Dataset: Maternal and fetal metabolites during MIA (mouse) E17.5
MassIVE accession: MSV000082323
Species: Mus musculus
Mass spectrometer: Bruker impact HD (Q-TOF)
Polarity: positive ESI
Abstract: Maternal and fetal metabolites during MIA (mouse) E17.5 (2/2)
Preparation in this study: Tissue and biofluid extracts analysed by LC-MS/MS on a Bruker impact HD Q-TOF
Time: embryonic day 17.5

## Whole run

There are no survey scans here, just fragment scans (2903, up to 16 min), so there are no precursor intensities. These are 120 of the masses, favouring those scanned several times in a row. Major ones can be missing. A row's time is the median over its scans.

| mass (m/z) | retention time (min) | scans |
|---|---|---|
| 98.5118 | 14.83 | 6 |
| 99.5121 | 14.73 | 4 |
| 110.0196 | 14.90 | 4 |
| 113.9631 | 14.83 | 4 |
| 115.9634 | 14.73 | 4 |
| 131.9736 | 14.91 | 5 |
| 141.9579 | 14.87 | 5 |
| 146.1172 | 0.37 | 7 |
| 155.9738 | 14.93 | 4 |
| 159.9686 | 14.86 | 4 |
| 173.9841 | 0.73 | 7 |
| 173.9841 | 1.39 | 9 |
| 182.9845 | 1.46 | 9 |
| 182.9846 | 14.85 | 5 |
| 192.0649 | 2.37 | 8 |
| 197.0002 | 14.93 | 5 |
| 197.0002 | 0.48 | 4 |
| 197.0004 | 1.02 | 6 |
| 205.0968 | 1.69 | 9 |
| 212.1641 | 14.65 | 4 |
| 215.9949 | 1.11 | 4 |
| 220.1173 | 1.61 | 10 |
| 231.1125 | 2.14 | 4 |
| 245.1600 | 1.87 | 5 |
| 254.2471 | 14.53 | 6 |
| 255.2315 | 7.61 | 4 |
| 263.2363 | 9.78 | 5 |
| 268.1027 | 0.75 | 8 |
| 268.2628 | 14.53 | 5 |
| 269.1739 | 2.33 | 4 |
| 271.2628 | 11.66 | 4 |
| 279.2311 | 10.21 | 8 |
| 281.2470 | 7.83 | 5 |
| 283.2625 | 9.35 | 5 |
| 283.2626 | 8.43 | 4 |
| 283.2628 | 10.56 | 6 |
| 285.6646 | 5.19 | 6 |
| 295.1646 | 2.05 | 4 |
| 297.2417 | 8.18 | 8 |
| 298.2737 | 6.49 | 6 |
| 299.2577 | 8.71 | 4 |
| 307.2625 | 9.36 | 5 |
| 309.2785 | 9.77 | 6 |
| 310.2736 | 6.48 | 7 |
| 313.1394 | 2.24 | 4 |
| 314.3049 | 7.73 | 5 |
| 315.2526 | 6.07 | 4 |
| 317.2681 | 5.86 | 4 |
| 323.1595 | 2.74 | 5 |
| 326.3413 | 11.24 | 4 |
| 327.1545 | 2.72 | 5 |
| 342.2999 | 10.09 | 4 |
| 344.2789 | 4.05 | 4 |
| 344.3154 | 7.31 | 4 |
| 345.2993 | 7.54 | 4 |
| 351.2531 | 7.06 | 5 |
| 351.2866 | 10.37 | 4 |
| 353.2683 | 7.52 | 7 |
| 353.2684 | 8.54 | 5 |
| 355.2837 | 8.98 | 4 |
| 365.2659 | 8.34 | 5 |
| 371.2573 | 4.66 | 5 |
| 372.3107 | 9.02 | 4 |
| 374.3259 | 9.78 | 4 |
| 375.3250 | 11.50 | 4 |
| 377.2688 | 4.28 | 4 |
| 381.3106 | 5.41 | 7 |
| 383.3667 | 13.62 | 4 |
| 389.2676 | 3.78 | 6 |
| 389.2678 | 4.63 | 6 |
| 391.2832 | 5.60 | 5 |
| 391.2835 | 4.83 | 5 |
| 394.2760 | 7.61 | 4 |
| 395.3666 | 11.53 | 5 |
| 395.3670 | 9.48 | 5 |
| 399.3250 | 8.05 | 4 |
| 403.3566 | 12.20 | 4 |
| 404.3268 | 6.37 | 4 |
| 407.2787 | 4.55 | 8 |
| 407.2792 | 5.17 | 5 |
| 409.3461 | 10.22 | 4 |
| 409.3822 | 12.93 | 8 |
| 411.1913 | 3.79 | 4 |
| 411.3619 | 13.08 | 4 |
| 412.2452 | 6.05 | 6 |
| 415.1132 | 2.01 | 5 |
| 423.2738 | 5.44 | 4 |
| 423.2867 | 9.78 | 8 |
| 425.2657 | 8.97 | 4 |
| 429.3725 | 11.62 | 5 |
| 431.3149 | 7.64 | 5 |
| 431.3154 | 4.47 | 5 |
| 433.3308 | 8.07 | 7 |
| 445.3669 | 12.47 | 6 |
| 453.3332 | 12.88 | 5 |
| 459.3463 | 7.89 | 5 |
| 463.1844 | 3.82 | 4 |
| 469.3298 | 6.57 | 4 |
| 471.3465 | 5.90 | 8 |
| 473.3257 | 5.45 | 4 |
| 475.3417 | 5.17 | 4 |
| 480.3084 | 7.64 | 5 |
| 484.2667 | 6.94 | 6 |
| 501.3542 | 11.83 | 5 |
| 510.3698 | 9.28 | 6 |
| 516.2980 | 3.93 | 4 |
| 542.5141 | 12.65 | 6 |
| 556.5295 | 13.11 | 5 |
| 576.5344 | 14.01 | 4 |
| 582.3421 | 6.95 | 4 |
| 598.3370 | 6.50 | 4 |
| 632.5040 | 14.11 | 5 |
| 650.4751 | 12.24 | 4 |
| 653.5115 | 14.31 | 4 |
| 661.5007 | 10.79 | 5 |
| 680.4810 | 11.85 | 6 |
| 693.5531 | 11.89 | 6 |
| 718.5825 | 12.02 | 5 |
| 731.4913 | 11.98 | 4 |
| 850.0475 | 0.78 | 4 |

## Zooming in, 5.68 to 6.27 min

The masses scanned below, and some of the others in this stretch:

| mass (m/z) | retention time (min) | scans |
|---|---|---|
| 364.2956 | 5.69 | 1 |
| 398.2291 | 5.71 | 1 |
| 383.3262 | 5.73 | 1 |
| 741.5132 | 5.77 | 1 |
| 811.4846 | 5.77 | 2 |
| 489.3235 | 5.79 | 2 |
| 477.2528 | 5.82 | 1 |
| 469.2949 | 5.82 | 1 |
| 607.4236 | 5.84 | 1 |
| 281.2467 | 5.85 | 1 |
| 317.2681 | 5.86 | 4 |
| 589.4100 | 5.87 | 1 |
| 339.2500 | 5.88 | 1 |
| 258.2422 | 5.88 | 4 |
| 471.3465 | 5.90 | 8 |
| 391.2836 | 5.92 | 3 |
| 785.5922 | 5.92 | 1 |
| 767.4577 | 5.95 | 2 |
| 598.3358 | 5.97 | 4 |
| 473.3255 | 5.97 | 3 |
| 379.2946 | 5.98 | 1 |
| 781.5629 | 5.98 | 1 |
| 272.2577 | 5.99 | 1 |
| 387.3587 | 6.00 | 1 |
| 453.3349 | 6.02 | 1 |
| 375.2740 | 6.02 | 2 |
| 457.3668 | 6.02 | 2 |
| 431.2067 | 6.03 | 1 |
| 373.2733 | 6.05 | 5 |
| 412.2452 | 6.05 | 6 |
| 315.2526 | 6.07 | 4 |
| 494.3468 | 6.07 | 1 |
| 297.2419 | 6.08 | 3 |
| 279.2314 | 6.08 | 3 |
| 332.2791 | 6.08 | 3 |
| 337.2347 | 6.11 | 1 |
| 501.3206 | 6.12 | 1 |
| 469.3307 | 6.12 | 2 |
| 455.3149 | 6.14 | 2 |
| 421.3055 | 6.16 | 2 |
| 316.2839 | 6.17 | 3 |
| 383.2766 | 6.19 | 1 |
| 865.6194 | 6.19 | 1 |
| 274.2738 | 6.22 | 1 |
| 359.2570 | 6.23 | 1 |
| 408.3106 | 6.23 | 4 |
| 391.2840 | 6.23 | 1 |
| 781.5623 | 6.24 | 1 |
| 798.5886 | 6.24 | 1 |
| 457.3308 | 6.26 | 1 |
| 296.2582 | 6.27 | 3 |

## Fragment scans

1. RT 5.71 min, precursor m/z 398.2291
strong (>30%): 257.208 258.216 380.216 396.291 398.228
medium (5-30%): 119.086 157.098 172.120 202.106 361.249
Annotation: LPE 12:0, C17H36NO7P, [M+H]+; lysophosphatidylethanolamine by its class-specific fragments.
Annotated peaks: 398.228 C17H37NO7P+ (precursor); 202.106 C9H16NO4+; 119.086 C9H11+

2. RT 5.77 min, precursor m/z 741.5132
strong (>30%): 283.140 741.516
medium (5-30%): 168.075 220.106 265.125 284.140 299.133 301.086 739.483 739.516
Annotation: Not annotated.

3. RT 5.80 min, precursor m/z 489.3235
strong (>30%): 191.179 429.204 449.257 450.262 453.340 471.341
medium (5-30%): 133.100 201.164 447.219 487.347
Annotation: No confident match or formula.

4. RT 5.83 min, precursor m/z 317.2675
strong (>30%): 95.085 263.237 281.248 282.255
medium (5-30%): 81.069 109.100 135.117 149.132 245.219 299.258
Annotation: C18H37O4+; most likely C18H36O4 as [M+H]+. No structure assigned. Estimated probability 0.94. Likely class: Fatty Acyls.
Annotated peaks: 299.258 C18H35O3+; 263.237 C18H31O+; 149.132 C11H17+; 135.117 C10H15+; 109.100 C8H13+; 95.085 C7H11+; 81.069 C6H9+
Candidates for C18H36O4 [M+H]+, with the chance of each: 9,10-Dihydroxystearic acid, CCCCCCCCC(O)C(O)CCCCCCCC(=O)O: 11%; 10,13-dihydroxyoctadecanoic acid, CCCCCC(O)CCC(O)CCCCCCCCC(=O)O: 8%; 8,11-dihydroxyoctadecanoic acid, CCCCCCCC(O)CCC(O)CCCCCCC(=O)O: 6%; 10,12-dihydroxyoctadecanoic acid, CCCCCCC(O)CC(O)CCCCCCCCC(=O)O: 6%; 9,12-dihydroxy stearic acid, CCCCCCC(O)CCC(O)CCCCCCCC(=O)O: 5%; not listed: 64%

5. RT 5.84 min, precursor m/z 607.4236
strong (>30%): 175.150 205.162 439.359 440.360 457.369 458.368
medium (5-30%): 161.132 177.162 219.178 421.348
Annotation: Low-mass fragments fit 161.132 C12H17+.

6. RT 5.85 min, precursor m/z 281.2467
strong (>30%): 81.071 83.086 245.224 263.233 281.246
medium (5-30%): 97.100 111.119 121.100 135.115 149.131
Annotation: Elutes with scan 4, and together they fit one molecule, C18H36O4, as [M+H]+ there and [M+H-2H2O]+ here. The ion is then C18H33O2+.

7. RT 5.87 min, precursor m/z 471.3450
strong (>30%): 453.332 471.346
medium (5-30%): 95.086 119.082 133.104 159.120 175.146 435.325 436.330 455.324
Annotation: The ion is C30H47O4+.

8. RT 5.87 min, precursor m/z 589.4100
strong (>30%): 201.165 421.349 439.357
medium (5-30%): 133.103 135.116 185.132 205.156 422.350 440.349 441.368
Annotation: The ion is C35H57O7+. Estimated probability 0.96. Likely class: Prenol lipids.
Annotated peaks: 439.357 C30H47O2+; 421.349 C23H49O6+; 185.132 C14H17+; 135.116 C10H15+

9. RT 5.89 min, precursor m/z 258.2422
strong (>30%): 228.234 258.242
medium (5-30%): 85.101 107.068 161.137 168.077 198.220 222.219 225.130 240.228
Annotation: The ion is C15H32NO2+.

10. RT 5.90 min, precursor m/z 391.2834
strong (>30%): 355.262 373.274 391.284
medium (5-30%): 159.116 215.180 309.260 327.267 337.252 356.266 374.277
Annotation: The ion is C24H39O4+. Estimated probability 1.00. Likely class: Steroids and steroid derivatives.
Annotated peaks: 391.284 C24H39O4+ (precursor); 373.274 C24H37O3+; 355.262 C24H35O2+; 337.252 C24H33O+; 327.267 C23H35O+; 159.116 C12H15+

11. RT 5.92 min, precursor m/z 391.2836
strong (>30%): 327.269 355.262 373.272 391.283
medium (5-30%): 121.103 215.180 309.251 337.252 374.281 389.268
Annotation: The ion is C24H39O4+. Possibly formed in the source. Estimated probability 1.00.
Annotated peaks: 391.283 C24H39O4+ (precursor); 374.281 C24H38O3+•; 373.272 C24H37O3+; 355.262 C24H35O2+; 337.252 C24H33O+

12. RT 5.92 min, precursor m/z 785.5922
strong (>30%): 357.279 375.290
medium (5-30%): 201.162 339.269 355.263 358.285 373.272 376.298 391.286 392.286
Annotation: The ion is C48H81O8+. Estimated probability 1.00.
Annotated peaks: 375.290 C24H39O3+; 373.272 C24H37O3+; 358.285 C24H38O2+•; 357.279 C24H37O2+; 355.263 C24H35O2+

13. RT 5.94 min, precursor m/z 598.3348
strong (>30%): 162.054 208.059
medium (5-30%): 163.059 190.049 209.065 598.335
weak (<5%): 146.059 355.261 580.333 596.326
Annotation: Tentative formulas, best first: C32H49NNaO8+ 0.17.

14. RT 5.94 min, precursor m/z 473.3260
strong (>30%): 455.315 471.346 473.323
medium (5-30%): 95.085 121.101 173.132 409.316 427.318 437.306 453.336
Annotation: Tentative composition C29H45O5+.

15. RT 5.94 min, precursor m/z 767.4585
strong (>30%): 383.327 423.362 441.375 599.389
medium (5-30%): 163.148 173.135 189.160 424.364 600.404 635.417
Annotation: Tentative composition C41H67O13+. This spectrum alone may not be enough to confirm it.

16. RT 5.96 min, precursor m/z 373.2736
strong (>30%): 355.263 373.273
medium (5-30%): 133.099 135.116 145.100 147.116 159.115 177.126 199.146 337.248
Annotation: The ion is C24H37O3+. Estimated probability 1.00. Likely class: Steroids and steroid derivatives. Possibly formed in the source.
Annotated peaks: 373.273 C24H37O3+ (precursor); 355.263 C24H35O2+; 177.126 C12H17O+; 147.116 C11H15+; 145.100 C11H13+; 135.116 C10H15+

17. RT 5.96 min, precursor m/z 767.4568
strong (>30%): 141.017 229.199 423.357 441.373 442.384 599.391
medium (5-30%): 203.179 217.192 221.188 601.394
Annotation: No annotation.

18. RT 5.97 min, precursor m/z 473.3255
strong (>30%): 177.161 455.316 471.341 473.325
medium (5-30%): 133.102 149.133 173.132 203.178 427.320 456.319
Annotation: The ion is C29H45O5+. A better scan would help confirm this. Estimated probability 0.97.
Annotated peaks: 473.325 C29H45O5+ (precursor); 455.316 C29H43O4+; 427.320 C28H43O3+; 203.178 C15H23+; 173.132 C13H17+; 149.133 C11H17+

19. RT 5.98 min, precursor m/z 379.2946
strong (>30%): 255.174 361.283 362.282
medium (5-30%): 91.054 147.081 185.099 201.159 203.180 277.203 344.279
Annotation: Tentative composition C22H39N2O3+. Estimated probability 0.87.
Annotated peaks: 361.283 C22H37N2O2+; 277.203 C17H27NO2+•; 201.159 C10H21N2O2+; 91.054 C7H7+

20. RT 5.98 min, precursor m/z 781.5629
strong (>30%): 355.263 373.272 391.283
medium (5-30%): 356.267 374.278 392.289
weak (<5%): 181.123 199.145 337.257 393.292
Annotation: The ion is C48H77O8+. Estimated probability 1.00. Likely class: Steroids and steroid derivatives.
Annotated peaks: 391.283 C24H39O4+; 373.272 C24H37O3+; 355.263 C24H35O2+; 337.257 C17H37O6+

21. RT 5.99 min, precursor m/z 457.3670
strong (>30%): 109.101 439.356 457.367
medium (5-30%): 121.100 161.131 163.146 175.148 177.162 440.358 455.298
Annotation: C30H49O3+; most likely C30H48O3 as [M+H]+. No structure assigned. Estimated probability 0.84.
Annotated peaks: 457.367 C30H49O3+ (precursor); 439.356 C30H47O2+; 177.162 C13H21+; 175.148 C13H19+; 161.131 C12H17+; 121.100 C9H13+; 109.101 C8H13+

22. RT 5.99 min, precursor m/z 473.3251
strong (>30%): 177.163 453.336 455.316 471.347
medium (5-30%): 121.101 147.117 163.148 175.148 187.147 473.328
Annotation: The ion is C29H45O5+. Estimated probability 0.99.
Annotated peaks: 473.328 C29H45O5+ (precursor); 455.316 C29H43O4+; 187.147 C14H19+; 177.163 C13H21+; 175.148 C13H19+; 163.148 C12H19+; 147.117 C11H15+; 121.101 C9H13+

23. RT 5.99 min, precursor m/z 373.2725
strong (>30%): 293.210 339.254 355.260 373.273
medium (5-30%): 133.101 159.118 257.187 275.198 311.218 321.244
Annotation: The ion is C24H37O3+. Possibly formed in the source.

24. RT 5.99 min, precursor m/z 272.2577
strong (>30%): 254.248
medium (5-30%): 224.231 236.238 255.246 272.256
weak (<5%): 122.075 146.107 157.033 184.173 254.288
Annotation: Tentative composition C16H34NO2+. A better scan would help confirm this. Estimated probability 0.82.
Annotated peaks: 272.256 C16H34NO2+ (precursor); 254.248 C16H32NO+

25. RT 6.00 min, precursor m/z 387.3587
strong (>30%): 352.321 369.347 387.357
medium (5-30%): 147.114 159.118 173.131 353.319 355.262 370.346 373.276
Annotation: Mass differences fit H2O to 369.347, H2O + NH3 to 352.321. Low-mass fragments fit 173.131 C13H17+.

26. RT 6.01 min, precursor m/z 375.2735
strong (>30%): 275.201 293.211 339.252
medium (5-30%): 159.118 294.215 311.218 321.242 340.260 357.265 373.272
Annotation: Mass differences fit 2 H2O to 339.252.

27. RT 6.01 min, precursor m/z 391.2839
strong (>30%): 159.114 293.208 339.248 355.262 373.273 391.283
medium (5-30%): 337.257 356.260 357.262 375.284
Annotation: The ion is C24H39O4+. Possibly formed in the source.

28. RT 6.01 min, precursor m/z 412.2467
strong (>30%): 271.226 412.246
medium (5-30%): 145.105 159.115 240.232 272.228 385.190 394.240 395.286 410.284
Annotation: Level 3: LPE 13:0 | C18H38NO7P | [M+H]+.
Annotated peaks: 412.246 C18H39NO7P+ (precursor); 271.226 C16H31O3+; 240.232 C15H30NO+; 159.115 C12H15+

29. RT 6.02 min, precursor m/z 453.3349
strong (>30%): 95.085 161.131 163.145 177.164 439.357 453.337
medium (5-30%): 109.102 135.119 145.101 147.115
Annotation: The ion is C30H45O3+.

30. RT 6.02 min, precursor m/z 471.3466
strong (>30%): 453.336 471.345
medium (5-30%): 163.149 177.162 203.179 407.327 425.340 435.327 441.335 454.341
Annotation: C30H47O4+; most likely C30H46O4 as [M+H]+. No structure assigned. Estimated probability 0.89.
Annotated peaks: 471.345 C30H47O4+ (precursor); 453.336 C30H45O3+; 441.335 C29H45O3+; 425.340 C29H45O2+; 203.179 C15H23+; 177.162 C13H21+

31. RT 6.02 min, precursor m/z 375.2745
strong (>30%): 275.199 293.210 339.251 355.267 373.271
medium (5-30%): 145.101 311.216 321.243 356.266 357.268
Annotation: Tentative formulas, best first: C20H39O6+ 0.31. Mass differences fit HF to 355.267, 3 H2O to 321.243. Low-mass fragments fit 145.101 C11H13+.

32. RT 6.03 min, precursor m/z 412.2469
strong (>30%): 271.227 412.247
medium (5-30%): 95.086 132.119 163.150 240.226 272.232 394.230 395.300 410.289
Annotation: Fragments are those of a lysophosphatidylethanolamine. Mass fits LPE 13:0, C18H38NO7P, as [M+H]+.
Annotated peaks: 412.247 C18H39NO7P+ (precursor); 271.227 C16H31O3+

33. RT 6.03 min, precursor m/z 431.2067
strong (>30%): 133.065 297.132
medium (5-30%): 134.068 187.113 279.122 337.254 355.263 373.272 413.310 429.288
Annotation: Tentative composition C24H31O7+. A better scan would help confirm this. Estimated probability 0.73.
Annotated peaks: 297.132 C15H21O6+; 279.122 C15H19O5+; 133.065 C9H9O+

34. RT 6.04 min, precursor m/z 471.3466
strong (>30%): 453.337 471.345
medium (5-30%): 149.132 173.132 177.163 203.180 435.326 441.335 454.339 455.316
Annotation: C30H47O4+; most likely C30H46O4 as [M+H]+. No structure assigned. Estimated probability 0.87.
Annotated peaks: 471.345 C30H47O4+ (precursor); 455.316 C29H43O4+; 453.337 C30H45O3+; 441.335 C29H45O3+; 177.163 C13H21+; 173.132 C13H17+; 149.132 C11H17+

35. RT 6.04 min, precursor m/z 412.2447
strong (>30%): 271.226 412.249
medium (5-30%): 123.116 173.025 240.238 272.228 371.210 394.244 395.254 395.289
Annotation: Fragments are those of a lysophosphatidylethanolamine. Mass fits LPE 13:0, C18H38NO7P, as [M+H]+.
Annotated peaks: 412.249 C18H39NO7P+ (precursor); 271.226 C16H31O3+; 123.116 C9H15+

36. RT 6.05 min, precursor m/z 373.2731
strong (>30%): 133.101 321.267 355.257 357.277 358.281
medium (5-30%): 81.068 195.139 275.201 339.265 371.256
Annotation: The ion is C24H37O3+.

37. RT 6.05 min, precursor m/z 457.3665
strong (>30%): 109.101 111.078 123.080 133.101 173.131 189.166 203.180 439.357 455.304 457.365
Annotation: The ion is C30H49O3+.

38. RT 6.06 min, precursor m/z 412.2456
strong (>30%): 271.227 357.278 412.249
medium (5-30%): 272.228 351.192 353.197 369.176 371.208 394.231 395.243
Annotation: [M+H]+ of LPE 13:0, C18H38NO7P (rule-based lipid annotation). Branching and the place of the chain on the backbone are not determined.
Annotated peaks: 412.249 C18H39NO7P+ (precursor); 351.192 C16H32O6P+; 271.227 C16H31O3+

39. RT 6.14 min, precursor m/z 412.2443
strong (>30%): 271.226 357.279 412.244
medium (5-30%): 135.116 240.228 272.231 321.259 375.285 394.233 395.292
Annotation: Level 3: LPE 13:0 | C18H38NO7P | [M+H]+.
Annotated peaks: 412.244 C18H39NO7P+ (precursor); 394.233 C18H37NO6P+; 271.226 C16H31O3+; 135.116 C10H15+

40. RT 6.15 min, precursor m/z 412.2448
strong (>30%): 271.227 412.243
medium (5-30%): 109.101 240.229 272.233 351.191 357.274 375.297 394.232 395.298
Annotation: Fragments are those of a lysophosphatidylethanolamine. Mass fits LPE 13:0, C18H38NO7P, as [M+H]+.
Annotated peaks: 412.243 C18H39NO7P+ (precursor); 394.232 C18H37NO6P+; 351.191 C16H32O6P+; 271.227 C16H31O3+; 109.101 C8H13+

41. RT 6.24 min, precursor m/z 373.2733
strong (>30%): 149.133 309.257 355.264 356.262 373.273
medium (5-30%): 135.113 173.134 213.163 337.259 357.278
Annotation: The ion is C24H37O3+.

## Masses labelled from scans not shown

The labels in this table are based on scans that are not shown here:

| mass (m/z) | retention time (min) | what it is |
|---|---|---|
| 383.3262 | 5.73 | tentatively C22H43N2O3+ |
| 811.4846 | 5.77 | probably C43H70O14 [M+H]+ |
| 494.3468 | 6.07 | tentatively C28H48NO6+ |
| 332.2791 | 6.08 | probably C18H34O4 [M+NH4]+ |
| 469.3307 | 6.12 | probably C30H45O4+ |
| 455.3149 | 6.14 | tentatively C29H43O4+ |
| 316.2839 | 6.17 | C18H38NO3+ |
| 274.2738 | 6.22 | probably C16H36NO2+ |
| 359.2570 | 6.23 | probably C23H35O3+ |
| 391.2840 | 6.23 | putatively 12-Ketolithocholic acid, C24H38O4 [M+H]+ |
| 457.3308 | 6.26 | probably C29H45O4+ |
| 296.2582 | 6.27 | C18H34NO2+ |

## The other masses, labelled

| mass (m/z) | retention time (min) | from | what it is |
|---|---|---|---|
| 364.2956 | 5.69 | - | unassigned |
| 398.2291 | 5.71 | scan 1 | LPE 12:0, C17H36NO7P [M+H]+ |
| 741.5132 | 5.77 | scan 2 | unassigned |
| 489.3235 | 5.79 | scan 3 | unassigned |
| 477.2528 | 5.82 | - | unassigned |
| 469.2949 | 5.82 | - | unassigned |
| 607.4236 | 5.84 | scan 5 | unassigned |
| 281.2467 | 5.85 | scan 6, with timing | probably [M+H-2H2O]+ of the molecule that gives 317.2681 (C18H36O4) |
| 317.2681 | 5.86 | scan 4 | probably C18H36O4 [M+H]+ |
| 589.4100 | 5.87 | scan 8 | C35H57O7+ |
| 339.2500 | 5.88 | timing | probably [M+Na]+ of the molecule that gives 317.2681 (C18H36O4) |
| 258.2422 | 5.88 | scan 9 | probably C15H32NO2+ |
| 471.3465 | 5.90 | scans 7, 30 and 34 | probably C30H46O4 [M+H]+ |
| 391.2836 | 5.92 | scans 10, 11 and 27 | C24H39O4+ |
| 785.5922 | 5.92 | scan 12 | C48H81O8+ |
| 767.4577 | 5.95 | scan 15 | tentatively C41H67O13+ |
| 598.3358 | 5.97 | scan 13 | unassigned |
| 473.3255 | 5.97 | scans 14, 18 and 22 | tentatively C29H45O5+ |
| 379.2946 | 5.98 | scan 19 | tentatively C22H39N2O3+ |
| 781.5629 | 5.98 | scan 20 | C48H77O8+ |
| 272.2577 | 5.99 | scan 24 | tentatively C16H34NO2+ |
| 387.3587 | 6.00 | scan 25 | unassigned |
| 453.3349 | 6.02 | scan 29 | probably C30H45O3+ |
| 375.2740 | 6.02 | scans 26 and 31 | unassigned |
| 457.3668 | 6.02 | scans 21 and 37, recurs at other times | probably C30H48O3 [M+H]+ (perhaps background, or a peak's tail) |
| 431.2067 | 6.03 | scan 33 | tentatively C24H31O7+ |
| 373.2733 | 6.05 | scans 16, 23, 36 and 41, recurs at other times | C24H37O3+ (perhaps background, or a peak's tail) |
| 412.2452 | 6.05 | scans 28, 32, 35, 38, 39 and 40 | LPE 13:0, C18H38NO7P [M+H]+ |
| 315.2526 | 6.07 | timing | probably [M+H]+ of the molecule that gives 332.2791 (C18H34O4) |
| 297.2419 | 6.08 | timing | probably [M+H-H2O]+ of the molecule that gives 332.2791 (C18H34O4) |
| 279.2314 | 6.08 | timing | probably [M+H-2H2O]+ of the molecule that gives 332.2791 (C18H34O4) |
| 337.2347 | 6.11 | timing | probably [M+Na]+ of the molecule that gives 332.2791 (C18H34O4) |
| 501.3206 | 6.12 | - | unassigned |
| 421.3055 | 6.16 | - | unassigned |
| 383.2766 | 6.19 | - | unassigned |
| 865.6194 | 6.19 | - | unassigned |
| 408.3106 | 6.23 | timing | probably [M+NH4]+ of the molecule that gives 391.2840 (putatively 12-Ketolithocholic acid) |
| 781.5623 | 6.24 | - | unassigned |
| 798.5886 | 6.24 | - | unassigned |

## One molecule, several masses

- At 5.86 min, 3 masses probably come from one molecule, C18H36O4: 317.2681 [M+H]+, 339.2500 [M+Na]+ and 281.2467 [M+H-2H2O]+.
- At 6.08 min, 5 masses probably come from one molecule, C18H34O4: 332.2791 [M+NH4]+, 315.2526 [M+H]+, 337.2347 [M+Na]+, 297.2419 [M+H-H2O]+ and 279.2314 [M+H-2H2O]+.
- At 6.23 min, 2 masses probably come from one molecule, putatively 12-Ketolithocholic acid (C24H38O4): 391.2840 [M+H]+ and 408.3106 [M+NH4]+.